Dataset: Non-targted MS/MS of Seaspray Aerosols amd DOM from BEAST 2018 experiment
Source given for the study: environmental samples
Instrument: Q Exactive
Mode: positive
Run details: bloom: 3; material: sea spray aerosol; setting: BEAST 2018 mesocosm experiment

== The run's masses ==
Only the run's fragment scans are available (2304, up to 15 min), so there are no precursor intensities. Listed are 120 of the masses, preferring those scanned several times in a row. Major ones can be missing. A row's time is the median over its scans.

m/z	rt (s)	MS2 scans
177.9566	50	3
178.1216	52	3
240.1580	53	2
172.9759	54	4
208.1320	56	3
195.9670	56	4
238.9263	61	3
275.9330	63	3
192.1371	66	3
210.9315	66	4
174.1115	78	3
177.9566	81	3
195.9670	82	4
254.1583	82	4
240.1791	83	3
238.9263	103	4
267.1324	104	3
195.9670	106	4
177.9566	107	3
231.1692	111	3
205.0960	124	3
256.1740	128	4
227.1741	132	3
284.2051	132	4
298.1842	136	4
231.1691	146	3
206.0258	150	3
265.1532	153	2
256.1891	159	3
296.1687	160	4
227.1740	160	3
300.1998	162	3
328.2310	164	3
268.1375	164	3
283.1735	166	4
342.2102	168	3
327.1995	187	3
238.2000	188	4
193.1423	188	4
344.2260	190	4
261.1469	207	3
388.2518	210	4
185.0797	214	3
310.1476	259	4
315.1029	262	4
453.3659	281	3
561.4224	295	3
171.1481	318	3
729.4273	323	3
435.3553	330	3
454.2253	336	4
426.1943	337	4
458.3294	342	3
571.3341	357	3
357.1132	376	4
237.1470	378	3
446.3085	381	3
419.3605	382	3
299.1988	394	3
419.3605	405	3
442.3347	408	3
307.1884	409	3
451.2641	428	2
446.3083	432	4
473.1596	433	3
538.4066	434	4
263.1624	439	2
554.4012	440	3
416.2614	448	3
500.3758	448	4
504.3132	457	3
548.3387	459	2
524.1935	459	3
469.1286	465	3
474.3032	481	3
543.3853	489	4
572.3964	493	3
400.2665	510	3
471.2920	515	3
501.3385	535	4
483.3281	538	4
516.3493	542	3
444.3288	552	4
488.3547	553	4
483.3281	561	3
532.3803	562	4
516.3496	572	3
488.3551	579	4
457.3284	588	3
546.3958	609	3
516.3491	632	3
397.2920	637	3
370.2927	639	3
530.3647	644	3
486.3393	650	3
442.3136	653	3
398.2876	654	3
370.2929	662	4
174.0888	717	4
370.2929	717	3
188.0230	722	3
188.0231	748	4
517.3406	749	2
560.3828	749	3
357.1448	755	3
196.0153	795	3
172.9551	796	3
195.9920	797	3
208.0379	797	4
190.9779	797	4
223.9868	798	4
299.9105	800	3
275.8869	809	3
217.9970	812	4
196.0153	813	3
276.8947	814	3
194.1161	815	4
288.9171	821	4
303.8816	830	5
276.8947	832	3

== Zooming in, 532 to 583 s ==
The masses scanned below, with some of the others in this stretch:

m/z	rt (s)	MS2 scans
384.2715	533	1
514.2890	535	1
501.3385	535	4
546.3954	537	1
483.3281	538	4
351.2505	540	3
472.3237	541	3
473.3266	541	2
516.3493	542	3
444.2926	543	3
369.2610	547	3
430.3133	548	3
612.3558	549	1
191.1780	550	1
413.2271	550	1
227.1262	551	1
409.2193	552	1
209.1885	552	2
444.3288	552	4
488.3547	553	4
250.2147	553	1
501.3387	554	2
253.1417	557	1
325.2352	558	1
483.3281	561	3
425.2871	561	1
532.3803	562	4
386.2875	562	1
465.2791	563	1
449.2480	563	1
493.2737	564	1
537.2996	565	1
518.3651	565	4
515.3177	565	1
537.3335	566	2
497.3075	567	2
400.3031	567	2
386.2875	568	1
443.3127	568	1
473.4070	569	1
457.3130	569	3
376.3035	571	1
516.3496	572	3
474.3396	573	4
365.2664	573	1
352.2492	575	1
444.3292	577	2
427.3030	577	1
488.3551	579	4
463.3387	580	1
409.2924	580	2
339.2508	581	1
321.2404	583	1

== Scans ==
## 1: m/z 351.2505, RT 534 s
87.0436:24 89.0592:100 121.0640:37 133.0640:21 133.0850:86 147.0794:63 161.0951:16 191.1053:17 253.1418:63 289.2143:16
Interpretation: The ion is C21H35O4+.
Peak assignments: 289.2143: C19H29O2+ (C2H6O2 lost); 253.1418: C14H21O4+ (C7H14 lost); 191.1053: C12H15O2+ (C9H20O2 lost); 161.0951: C11H13O+ (C10H22O3 lost); 147.0794: C10H11O+; 133.0640: C9H9O+; 121.0640: C8H9O+; 87.0436: C4H7O2+

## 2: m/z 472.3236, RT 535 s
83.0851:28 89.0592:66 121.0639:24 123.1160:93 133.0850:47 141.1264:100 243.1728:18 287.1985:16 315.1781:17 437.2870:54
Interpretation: Likely formula C25H42O7 ([M+NH4]+, ion C25H46NO7+).
Peak assignments: 437.2870: C25H41O6+ (H2O + NH3 lost); 315.1781: C16H27O6+ (C9H19NO lost); 243.1728: C17H23O+; 141.1264: C9H17O+; 123.1160: C9H15+; 121.0639: C8H9O+; 83.0851: C6H11+

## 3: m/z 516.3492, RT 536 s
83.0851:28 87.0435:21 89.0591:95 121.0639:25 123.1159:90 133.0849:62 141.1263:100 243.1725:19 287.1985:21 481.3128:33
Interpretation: The ion is C27H50NO8+.
Peak assignments: 481.3128: C27H45O7+ (H2O + NH3 lost); 243.1725: C17H23O+; 141.1263: C9H17O+; 123.1159: C9H15+; 121.0639: C8H9O+; 87.0435: C4H7O2+; 83.0851: C6H11+

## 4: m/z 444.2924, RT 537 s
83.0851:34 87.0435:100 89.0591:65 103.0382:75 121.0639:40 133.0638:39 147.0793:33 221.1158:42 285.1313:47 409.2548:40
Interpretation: Likely formula C23H38O7 ([M+NH4]+, ion C23H42NO7+).
Peak assignments: 409.2548: C23H37O6+ (H2O + NH3 lost); 285.1313: C14H21O6+ (C9H21NO lost); 221.1158: C13H17O3+; 147.0793: C10H11O+; 133.0638: C9H9O+; 121.0639: C8H9O+; 103.0382: C4H7O3+; 89.0591: C4H9O2+; 87.0435: C4H7O2+; 83.0851: C6H11+

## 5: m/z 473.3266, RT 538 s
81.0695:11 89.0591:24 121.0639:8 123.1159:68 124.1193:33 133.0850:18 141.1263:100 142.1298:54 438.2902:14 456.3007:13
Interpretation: Likely formula C25H42O7 ([M+NH4]+, ion C25H46NO7+). What was isolated is the M+1 isotope of that ion.

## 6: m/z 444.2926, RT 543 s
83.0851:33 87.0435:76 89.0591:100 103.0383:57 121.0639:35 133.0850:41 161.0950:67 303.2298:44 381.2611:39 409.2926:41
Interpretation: Likely formula C23H38O7 ([M+NH4]+, ion C23H42NO7+).
Peak assignments: 381.2611: C22H37O5+ (CH5NO2 lost); 303.2298: C20H31O2+; 161.0950: C11H13O+; 133.0850: C6H13O3+; 121.0639: C8H9O+; 103.0383: C4H7O3+; 89.0591: C4H9O2+; 87.0435: C4H7O2+; 83.0851: C6H11+

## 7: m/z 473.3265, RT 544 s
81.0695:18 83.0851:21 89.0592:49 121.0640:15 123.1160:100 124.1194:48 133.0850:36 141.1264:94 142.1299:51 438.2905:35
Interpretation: Likely formula C25H42O7 ([M+NH4]+, ion C25H46NO7+). What was isolated is the M+1 isotope of that ion.

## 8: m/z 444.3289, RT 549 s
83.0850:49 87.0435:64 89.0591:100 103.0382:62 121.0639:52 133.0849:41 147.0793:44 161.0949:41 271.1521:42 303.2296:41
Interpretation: Tentatively CCCCCCCCc1ccc(OCCOCCOCCOCCOCCO)cc1 or a related isomer (C24H42O6, [M+NH4]+).
Peak assignments: 271.1521: C14H23O5+ (C10H23NO lost); 161.0949: C11H13O+; 147.0793: C10H11O+; 121.0639: C8H9O+; 103.0382: C4H7O3+; 87.0435: C4H7O2+; 83.0850: C6H11+

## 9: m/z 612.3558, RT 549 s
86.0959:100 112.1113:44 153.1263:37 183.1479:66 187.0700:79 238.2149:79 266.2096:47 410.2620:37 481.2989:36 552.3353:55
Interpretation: Likely formula C29H49N5O9 ([M+H]+, ion C29H50N5O9+). Class: Peptidomimetics.
Peak assignments: 552.3353: C27H46N5O7+ (C2H4O2 lost); 481.2989: C24H41N4O6+ (C5H9NO3 lost); 410.2620: C21H36N3O5+; 266.2096: C16H28NO2+; 238.2149: C15H28NO+; 187.0700: C7H11N2O4+; 183.1479: C10H19N2O+; 153.1263: C10H17O+; 112.1113: C7H14N+; 86.0959: C5H12N+

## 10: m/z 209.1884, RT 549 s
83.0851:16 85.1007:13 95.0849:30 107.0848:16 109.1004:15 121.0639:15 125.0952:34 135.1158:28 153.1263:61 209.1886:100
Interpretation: The ion is C14H25O+.
Peak assignments: 209.1886: C14H25O+ precursor; 153.1263: C10H17O+ (C4H8 lost); 135.1158: C10H15+ (C4H10O lost); 125.0952: C8H13O+ (C6H12 lost); 109.1004: C8H13+ (C6H12O lost); 107.0848: C8H11+ (C6H14O lost); 95.0849: C7H11+ (C7H14O lost); 85.1007: C6H13+ (C8H12O lost); 83.0851: C6H11+ (C8H14O lost)

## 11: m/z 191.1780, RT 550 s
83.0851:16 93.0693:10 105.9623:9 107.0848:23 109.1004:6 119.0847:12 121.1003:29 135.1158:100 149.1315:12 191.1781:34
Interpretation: The ion is C14H23+.
Peak assignments: 191.1781: C14H23+ precursor; 149.1315: C11H17+ (C3H6 lost); 135.1158: C10H15+ (C4H8 lost); 121.1003: C9H13+ (C5H10 lost); 119.0847: C9H11+ (C5H12 lost); 109.1004: C8H13+ (C6H10 lost); 107.0848: C8H11+ (C6H12 lost); 93.0693: C7H9+ (C7H14 lost); 83.0851: C6H11+ (C8H12 lost)

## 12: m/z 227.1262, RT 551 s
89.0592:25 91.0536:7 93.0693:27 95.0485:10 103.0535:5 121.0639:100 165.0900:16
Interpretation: Ion formula probably C12H19O4+.
Peak assignments: 165.0900: C10H13O2+ (C2H6O2 lost); 121.0639: C8H9O+ (C4H10O3 lost); 103.0535: C8H7+; 95.0485: C6H7O+ (C6H12O3 lost); 93.0693: C7H9+ (C5H10O4 lost); 91.0536: C7H7+ (C5H12O4 lost); 89.0592: C4H9O2+ (C8H10O2 lost)

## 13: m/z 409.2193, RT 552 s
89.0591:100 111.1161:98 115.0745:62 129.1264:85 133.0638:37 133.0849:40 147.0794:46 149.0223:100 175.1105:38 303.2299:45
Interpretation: C22H33O7+ fits the precursor's mass; [M+H]+ of C22H32O7. Structure not assigned.
Peak assignments: 303.2299: C20H31O2+ (C2H2O5 lost); 175.1105: C12H15O+; 149.0223: C8H5O3+; 147.0794: C10H11O+; 133.0849: C6H13O3+; 133.0638: C9H9O+; 129.1264: C8H17O+; 115.0745: C6H11O2+; 111.1161: C8H15+; 89.0591: C4H9O2+

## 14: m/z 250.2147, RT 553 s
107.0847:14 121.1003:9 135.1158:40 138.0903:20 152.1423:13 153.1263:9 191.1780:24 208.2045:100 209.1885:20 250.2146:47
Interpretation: The ion is C16H28NO+.
Peak assignments: 250.2146: C16H28NO+ precursor; 209.1885: C14H25O+ (C2H3N lost); 208.2045: C14H26N+ (C2H2O lost); 191.1780: C14H23+ (C2H5NO lost); 153.1263: C10H17O+ (C6H11N lost); 152.1423: C10H18N+ (C6H10O lost); 138.0903: C8H12NO+ (C8H16 lost); 135.1158: C10H15+ (C6H13NO lost); 121.1003: C9H13+ (C7H15NO lost); 107.0847: C8H11+ (C8H17NO lost)

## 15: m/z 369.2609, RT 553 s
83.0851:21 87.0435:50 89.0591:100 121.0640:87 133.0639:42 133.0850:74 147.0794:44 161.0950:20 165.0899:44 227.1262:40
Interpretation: Likely formula C21H36O5 ([M+H]+, ion C21H37O5+).
Peak assignments: 227.1262: C12H19O4+ (C9H18O lost); 165.0899: C10H13O2+; 161.0950: C11H13O+; 147.0794: C10H11O+; 133.0639: C9H9O+; 121.0640: C8H9O+; 87.0435: C4H7O2+; 83.0851: C6H11+

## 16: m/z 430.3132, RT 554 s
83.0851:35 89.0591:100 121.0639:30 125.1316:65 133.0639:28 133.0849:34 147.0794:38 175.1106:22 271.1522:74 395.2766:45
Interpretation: Likely formula C23H40O6 ([M+NH4]+, ion C23H44NO6+).
Peak assignments: 395.2766: C23H39O5+ (H2O + NH3 lost); 271.1522: C14H23O5+ (C9H21NO lost); 175.1106: C12H15O+; 147.0794: C10H11O+; 133.0639: C9H9O+; 125.1316: C9H17+; 121.0639: C8H9O+; 83.0851: C6H11+

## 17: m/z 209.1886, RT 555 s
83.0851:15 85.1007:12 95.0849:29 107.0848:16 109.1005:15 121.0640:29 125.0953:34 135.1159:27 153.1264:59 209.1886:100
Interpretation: The ion is C14H25O+.
Peak assignments: 209.1886: C14H25O+ precursor; 153.1264: C10H17O+ (C4H8 lost); 135.1159: C10H15+ (C4H10O lost); 125.0953: C8H13O+ (C6H12 lost); 109.1005: C8H13+ (C6H12O lost); 107.0848: C8H11+ (C6H14O lost); 95.0849: C7H11+ (C7H14O lost); 85.1007: C6H13+ (C8H12O lost); 83.0851: C6H11+ (C8H14O lost)

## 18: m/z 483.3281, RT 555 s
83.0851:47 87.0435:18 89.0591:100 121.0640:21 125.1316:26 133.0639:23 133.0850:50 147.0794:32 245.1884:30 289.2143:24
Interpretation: The ion is C27H47O7+. Another ion of the same compound would help confirm this.
Peak assignments: 289.2143: C19H29O2+ (C8H18O5 lost); 245.1884: C17H25O+; 147.0794: C10H11O+; 133.0639: C9H9O+; 125.1316: C9H17+; 121.0640: C8H9O+; 87.0435: C4H7O2+; 83.0851: C6H11+

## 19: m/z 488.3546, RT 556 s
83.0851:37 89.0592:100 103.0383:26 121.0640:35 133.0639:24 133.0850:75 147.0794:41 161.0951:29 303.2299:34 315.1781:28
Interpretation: Likely formula C26H46O7 ([M+NH4]+, ion C26H50NO7+). Class: Phenol ethers.
Peak assignments: 315.1781: C16H27O6+ (C10H23NO lost); 161.0951: C11H13O+; 147.0794: C10H11O+; 133.0639: C9H9O+; 121.0640: C8H9O+; 103.0383: C4H7O3+; 83.0851: C6H11+

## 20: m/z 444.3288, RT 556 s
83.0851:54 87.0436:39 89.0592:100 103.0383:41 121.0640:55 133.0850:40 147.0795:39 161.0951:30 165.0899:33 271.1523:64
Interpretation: Tentatively CCCCCCCCc1ccc(OCCOCCOCCOCCOCCO)cc1 or a related isomer (C24H42O6, [M+NH4]+). Class: Phenol ethers.
Peak assignments: 271.1523: C14H23O5+ (C10H23NO lost); 165.0899: C10H13O2+; 161.0951: C11H13O+; 147.0795: C10H11O+; 121.0640: C8H9O+; 103.0383: C4H7O3+; 87.0436: C4H7O2+; 83.0851: C6H11+

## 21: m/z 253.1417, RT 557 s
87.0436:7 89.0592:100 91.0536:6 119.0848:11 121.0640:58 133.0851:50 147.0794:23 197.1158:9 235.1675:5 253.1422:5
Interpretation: The ion is C14H21O4+.
Peak assignments: 253.1422: C14H21O4+ precursor; 197.1158: C11H17O3+ (C3H4O lost); 147.0794: C10H11O+ (C4H10O3 lost); 121.0640: C8H9O+ (C6H12O3 lost); 119.0848: C9H11+ (C5H10O4 lost); 91.0536: C7H7+ (C7H14O4 lost); 87.0436: C4H7O2+ (C10H14O2 lost)

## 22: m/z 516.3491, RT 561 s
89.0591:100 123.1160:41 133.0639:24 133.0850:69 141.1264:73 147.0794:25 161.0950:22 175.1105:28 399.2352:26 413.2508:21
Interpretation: Likely formula C27H46O8 ([M+NH4]+, ion C27H50NO8+).
Peak assignments: 413.2508: C22H37O7+ (C5H13NO lost); 399.2352: C21H35O7+ (C6H15NO lost); 175.1105: C12H15O+; 161.0950: C11H13O+; 147.0794: C10H11O+; 141.1264: C9H17O+; 133.0639: C9H9O+; 123.1160: C9H15+

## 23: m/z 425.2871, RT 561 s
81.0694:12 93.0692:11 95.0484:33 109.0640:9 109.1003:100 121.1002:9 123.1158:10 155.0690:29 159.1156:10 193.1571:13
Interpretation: The ion is C24H41O6+.
Peak assignments: 193.1571: C13H21O+; 159.1156: C12H15+; 155.0690: C8H11O3+; 123.1158: C9H15+; 121.1002: C9H13+; 109.1003: C8H13+; 109.0640: C7H9O+; 95.0484: C6H7O+; 93.0692: C7H9+; 81.0694: C6H9+

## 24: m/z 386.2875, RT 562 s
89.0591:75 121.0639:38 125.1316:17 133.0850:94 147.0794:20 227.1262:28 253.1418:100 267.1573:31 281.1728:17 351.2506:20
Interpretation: Likely formula C21H36O5 ([M+NH4]+, ion C21H40NO5+).
Peak assignments: 351.2506: C21H35O4+ (H2O + NH3 lost); 227.1262: C12H19O4+ (C9H21NO lost); 147.0794: C10H11O+; 125.1316: C9H17+; 121.0639: C8H9O+

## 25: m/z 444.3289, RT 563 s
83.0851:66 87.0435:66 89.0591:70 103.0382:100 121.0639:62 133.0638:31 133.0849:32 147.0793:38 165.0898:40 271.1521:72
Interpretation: Tentatively CCCCCCCCc1ccc(OCCOCCOCCOCCOCCO)cc1 or a related isomer (C24H42O6, [M+NH4]+).
Peak assignments: 271.1521: C14H23O5+ (C10H23NO lost); 165.0898: C10H13O2+; 147.0793: C10H11O+; 133.0638: C9H9O+; 121.0639: C8H9O+; 103.0382: C4H7O3+; 87.0435: C4H7O2+; 83.0851: C6H11+

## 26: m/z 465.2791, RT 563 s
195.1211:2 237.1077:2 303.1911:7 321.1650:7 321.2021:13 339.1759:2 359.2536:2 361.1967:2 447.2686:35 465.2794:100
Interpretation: Likely formula C24H42O7 ([M+Na]+, ion C24H42NaO7+).
Peak assignments: 465.2794: C24H42NaO7+ precursor; 447.2686: C24H40NaO6+ (H2O lost); 361.1967: C19H30NaO5+ (C5H12O2 lost); 359.2536: C21H36NaO3+ (C3H6O4 lost); 339.1759: C16H28NaO6+ (C8H14O lost); 321.2021: C17H30NaO4+ (C7H12O3 lost); 321.1650: C16H26NaO5+ (C8H16O2 lost); 303.1911: C17H28NaO3+ (C7H14O4 lost); 237.1077: C11H18NaO4+; 195.1211: C8H19O5+

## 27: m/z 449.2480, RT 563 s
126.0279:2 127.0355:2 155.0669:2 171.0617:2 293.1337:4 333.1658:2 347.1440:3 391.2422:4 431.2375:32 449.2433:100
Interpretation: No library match. Candidate ion formulas, none certain: C23H38NaO7+, score 0.90. The first would be C23H38O7 as [M+Na]+. If C23H38NaO7+: assigned product ions: 431.2375 C23H36NaO6+, 391.2422 C21H36NaO5+, 347.1440 C17H24NaO6+, 333.1658 C17H26NaO5+, 293.1337 C14H22NaO5+, 171.0617 C6H12NaO4+, 155.0669 C6H12NaO3+, 127.0355 C4H8NaO3+. Losses from the precursor: H2O to 431.2375.

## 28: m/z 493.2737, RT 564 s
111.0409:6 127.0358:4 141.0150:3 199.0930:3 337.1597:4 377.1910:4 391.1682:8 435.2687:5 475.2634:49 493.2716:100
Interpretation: Likely formula C25H42O8 ([M+Na]+, ion C25H42NaO8+).
Peak assignments: 493.2716: C25H42NaO8+ precursor; 475.2634: C25H40NaO7+ (H2O lost); 435.2687: C23H40NaO6+ (C2H2O2 lost); 377.1910: C19H30NaO6+ (C6H12O2 lost); 337.1597: C16H26NaO6+ (C9H16O2 lost); 199.0930: C8H16NaO4+; 141.0150: C4H6NaO4+; 127.0358: C4H8NaO3+; 111.0409: C4H8NaO2+

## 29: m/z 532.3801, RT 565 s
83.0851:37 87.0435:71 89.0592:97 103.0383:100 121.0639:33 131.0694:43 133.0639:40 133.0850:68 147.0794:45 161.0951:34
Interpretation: Likely formula C28H50O8 ([M+NH4]+, ion C28H54NO8+). Class: Phenol ethers.
Candidates for C28H50O8 [M+NH4]+, with the chance of each: CC(C)(C)CC(C)(C)c1ccc(OCCOCCOCCOCCOCCOCCOCCO)cc1: 0.16; none of these: 0.84
Peak assignments: 161.0951: C11H13O+; 147.0794: C10H11O+; 133.0639: C9H9O+; 131.0694: C6H11O3+; 121.0639: C8H9O+; 103.0383: C4H7O3+; 87.0435: C4H7O2+; 83.0851: C6H11+

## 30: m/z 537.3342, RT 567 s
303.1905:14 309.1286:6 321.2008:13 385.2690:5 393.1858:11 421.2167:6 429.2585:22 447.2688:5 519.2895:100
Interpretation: Comes out with scan 29, and the two masses fit one molecule, C28H50O8, as [M+NH4]+ there and [M+Na]+ here. That would make the ion C28H50NaO8+.

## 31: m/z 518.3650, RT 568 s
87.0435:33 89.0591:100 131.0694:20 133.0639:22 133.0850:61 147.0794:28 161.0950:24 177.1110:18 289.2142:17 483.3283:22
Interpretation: Likely formula C27H48O8 ([M+NH4]+, ion C27H52NO8+).
Peak assignments: 483.3283: C27H47O7+ (H2O + NH3 lost); 161.0950: C11H13O+; 147.0794: C10H11O+; 133.0639: C9H9O+; 131.0694: C6H11O3+; 87.0435: C4H7O2+

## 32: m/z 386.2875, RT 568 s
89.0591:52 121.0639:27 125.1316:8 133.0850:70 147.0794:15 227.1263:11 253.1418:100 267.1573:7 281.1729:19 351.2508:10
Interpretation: Likely formula C21H36O5 ([M+NH4]+, ion C21H40NO5+).
Peak assignments: 351.2508: C21H35O4+ (H2O + NH3 lost); 227.1263: C12H19O4+ (C9H21NO lost); 147.0794: C10H11O+; 125.1316: C9H17+; 121.0639: C8H9O+

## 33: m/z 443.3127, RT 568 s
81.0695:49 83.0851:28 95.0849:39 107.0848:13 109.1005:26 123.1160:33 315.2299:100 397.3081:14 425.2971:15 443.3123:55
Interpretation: The ion is C28H43O4+.
Peak assignments: 443.3123: C28H43O4+ precursor; 397.3081: C27H41O2+ (CH2O2 lost); 315.2299: C21H31O2+ (C7H12O2 lost); 123.1160: C9H15+; 109.1005: C8H13+; 107.0848: C8H11+; 95.0849: C7H11+; 83.0851: C6H11+; 81.0695: C6H9+

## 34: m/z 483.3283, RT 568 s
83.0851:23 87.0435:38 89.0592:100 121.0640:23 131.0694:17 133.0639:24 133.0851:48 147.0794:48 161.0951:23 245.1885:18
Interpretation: Ion formula probably C27H47O7+. Another ion of the same compound would help confirm this.
Peak assignments: 245.1885: C17H25O+; 161.0951: C11H13O+; 147.0794: C10H11O+; 133.0639: C9H9O+; 131.0694: C6H11O3+; 121.0640: C8H9O+; 87.0435: C4H7O2+; 83.0851: C6H11+

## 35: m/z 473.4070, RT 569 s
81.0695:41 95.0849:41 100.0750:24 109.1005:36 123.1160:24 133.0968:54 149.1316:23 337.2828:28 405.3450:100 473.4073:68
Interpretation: The ion is C30H53N2O2+.
Peak assignments: 473.4073: C30H53N2O2+ precursor; 405.3450: C25H45N2O2+ (C5H8 lost); 337.2828: C20H37N2O2+ (C10H16 lost); 149.1316: C11H17+; 133.0968: C5H13N2O2+; 123.1160: C9H15+; 109.1005: C8H13+; 100.0750: C5H10NO+; 95.0849: C7H11+; 81.0695: C6H9+

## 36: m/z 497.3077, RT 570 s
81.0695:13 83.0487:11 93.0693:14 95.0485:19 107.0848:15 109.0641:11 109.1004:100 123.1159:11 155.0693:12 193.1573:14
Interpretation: Likely formula C27H44O8 ([M+H]+, ion C27H45O8+).
Peak assignments: 193.1573: C13H21O+; 155.0693: C8H11O3+; 123.1159: C9H15+; 109.1004: C8H13+; 109.0641: C7H9O+; 107.0848: C8H11+; 95.0485: C6H7O+; 93.0693: C7H9+; 83.0487: C5H7O+; 81.0695: C6H9+

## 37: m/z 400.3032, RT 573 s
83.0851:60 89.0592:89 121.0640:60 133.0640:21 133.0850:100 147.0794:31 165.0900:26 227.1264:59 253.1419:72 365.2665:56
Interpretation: Tentatively CCCCCC(C)(C)c1ccc(OCCOCCOCCOCCO)cc1 or a related isomer (C22H38O5, [M+NH4]+).
Peak assignments: 365.2665: C22H37O4+ (H2O + NH3 lost); 227.1264: C12H19O4+ (C10H23NO lost); 165.0900: C10H13O2+; 147.0794: C10H11O+; 133.0640: C9H9O+; 121.0640: C8H9O+; 83.0851: C6H11+

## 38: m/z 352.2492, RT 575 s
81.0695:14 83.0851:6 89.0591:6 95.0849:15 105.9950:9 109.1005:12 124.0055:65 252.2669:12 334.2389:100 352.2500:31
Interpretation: Likely formula C17H37NO4S ([M+H]+, ion C17H38NO4S+).
Peak assignments: 352.2500: C17H38NO4S+ precursor; 334.2389: C17H36NO3S+ (H2O lost); 252.2669: C17H34N+; 124.0055: C2H6NO3S+; 109.1005: C8H13+; 105.9950: C2H4NO2S+; 95.0849: C7H11+; 83.0851: C6H11+; 81.0695: C6H9+

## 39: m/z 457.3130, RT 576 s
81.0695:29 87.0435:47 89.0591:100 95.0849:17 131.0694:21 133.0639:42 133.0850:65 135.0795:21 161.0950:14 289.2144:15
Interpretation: Likely formula C25H44O7 ([M+H]+, ion C25H45O7+).
Peak assignments: 161.0950: C11H13O+; 135.0795: C9H11O+; 133.0639: C9H9O+; 131.0694: C6H11O3+; 95.0849: C7H11+; 87.0435: C4H7O2+; 81.0695: C6H9+

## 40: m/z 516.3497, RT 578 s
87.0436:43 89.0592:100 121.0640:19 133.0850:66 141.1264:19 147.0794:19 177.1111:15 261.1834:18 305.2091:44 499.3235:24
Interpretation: Likely formula C27H46O8 ([M+NH4]+, ion C27H50NO8+).
Peak assignments: 499.3235: C27H47O8+ (NH3 lost); 261.1834: C17H25O2+; 147.0794: C10H11O+; 141.1264: C9H17O+; 121.0640: C8H9O+; 87.0436: C4H7O2+

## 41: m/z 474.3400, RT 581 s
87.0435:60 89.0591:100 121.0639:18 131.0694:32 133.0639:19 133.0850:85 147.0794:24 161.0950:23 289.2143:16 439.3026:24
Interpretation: Likely formula C25H44O7 ([M+NH4]+, ion C25H48NO7+). Class: Benzene and substituted derivatives.
Peak assignments: 439.3026: C25H43O6+ (H2O + NH3 lost); 161.0950: C11H13O+; 147.0794: C10H11O+; 133.0639: C9H9O+; 131.0694: C6H11O3+; 121.0639: C8H9O+; 87.0435: C4H7O2+

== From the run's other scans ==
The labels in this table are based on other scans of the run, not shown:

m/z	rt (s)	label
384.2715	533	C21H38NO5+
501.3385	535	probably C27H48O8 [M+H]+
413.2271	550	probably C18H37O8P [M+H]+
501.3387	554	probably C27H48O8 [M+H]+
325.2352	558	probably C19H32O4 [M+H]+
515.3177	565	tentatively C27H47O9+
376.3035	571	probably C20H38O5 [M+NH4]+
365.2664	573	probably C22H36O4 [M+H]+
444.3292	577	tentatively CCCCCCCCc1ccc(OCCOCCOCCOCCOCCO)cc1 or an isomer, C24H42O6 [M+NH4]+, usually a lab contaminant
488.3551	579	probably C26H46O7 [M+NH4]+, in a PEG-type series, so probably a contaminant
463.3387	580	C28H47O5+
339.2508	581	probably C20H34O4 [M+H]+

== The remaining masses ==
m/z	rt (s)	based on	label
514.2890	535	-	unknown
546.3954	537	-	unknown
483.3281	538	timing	probably [M+H-H2O]+ of the molecule that gives 501.3385 (C27H48O8)
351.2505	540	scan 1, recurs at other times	C21H35O4+ (perhaps background, or a peak's tail)
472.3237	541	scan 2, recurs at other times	probably C25H42O7 [M+NH4]+ (perhaps background, or a peak's tail)
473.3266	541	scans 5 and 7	perhaps an isotope peak of C25H46NO7+
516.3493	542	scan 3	C27H50NO8+
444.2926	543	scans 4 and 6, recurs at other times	probably C23H38O7 [M+NH4]+ (perhaps background, or a peak's tail)
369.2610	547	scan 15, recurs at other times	probably C21H36O5 [M+H]+ (perhaps background, or a peak's tail)
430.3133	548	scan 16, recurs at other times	probably C23H40O6 [M+NH4]+ (perhaps background, or a peak's tail)
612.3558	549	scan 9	probably C29H49N5O9 [M+H]+
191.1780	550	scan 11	C14H23+
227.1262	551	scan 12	tentatively C12H19O4+
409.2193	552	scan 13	probably C22H32O7 [M+H]+
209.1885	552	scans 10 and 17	C14H25O+
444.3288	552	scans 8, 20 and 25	tentatively CCCCCCCCc1ccc(OCCOCCOCCOCCOCCO)cc1 or an isomer, C24H42O6 [M+NH4]+, usually a lab contaminant
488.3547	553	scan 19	probably C26H46O7 [M+NH4]+, in a PEG-type series, so probably a contaminant
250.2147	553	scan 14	C16H28NO+
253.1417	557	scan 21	C14H21O4+
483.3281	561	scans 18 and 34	probably C27H47O7+
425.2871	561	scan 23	C24H41O6+
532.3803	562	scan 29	probably C28H50O8 [M+NH4]+, in a PEG-type series, so probably a contaminant
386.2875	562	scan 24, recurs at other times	probably C21H36O5 [M+NH4]+ (perhaps background, or a peak's tail)
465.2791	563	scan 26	probably C24H42O7 [M+Na]+
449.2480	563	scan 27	unknown
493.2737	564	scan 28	probably C25H42O8 [M+Na]+
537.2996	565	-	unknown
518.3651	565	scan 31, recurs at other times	probably C27H48O8 [M+NH4]+ (perhaps background, or a peak's tail)
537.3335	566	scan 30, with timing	probably [M+Na]+ of the molecule that gives 532.3803 (C28H50O8), in a PEG-type series, so probably a contaminant
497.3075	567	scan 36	probably C27H44O8 [M+H]+
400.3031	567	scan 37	tentatively CCCCCC(C)(C)c1ccc(OCCOCCOCCOCCO)cc1 or an isomer, C22H38O5 [M+NH4]+, usually a lab contaminant
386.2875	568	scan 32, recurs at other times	probably C21H36O5 [M+NH4]+ (perhaps background, or a peak's tail)
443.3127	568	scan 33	C28H43O4+
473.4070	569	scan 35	C30H53N2O2+
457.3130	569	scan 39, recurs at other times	probably C25H44O7 [M+H]+ (perhaps background, or a peak's tail)
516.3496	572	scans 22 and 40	probably C27H46O8 [M+NH4]+
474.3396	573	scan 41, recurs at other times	probably C25H44O7 [M+NH4]+ (perhaps background, or a peak's tail)
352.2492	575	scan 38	probably C17H37NO4S [M+H]+
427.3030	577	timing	probably [M+H]+ of the molecule that gives 444.3292 (tentatively CCCCCCCCc1ccc(OCCOCCOCCOCCOCCO)cc1 or an isomer), usually a lab contaminant
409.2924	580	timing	probably [M+H-H2O]+ of the molecule that gives 444.3292 (tentatively CCCCCCCCc1ccc(OCCOCCOCCOCCOCCO)cc1 or an isomer), usually a lab contaminant
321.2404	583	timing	probably [M+H-H2O]+ of the molecule that gives 339.2508 (C20H34O4)

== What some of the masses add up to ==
- At 535 s, 2 masses probably come from one molecule, C27H48O8: 501.3385 [M+H]+ and 483.3281 [M+H-H2O]+.
- At 562 s, 2 masses probably come from one molecule, C28H50O8, in a PEG-type series, so probably a contaminant: 532.3803 [M+NH4]+ and 537.3335 [M+Na]+.
- At 577 s, 3 masses probably come from one molecule, tentatively CCCCCCCCc1ccc(OCCOCCOCCOCCOCCO)cc1 or an isomer (C24H42O6), usually a lab contaminant: 444.3292 [M+NH4]+, 427.3030 [M+H]+ and 409.2924 [M+H-H2O]+.
- At 581 s, 2 masses probably come from one molecule, C20H34O4: 339.2508 [M+H]+ and 321.2404 [M+H-H2O]+.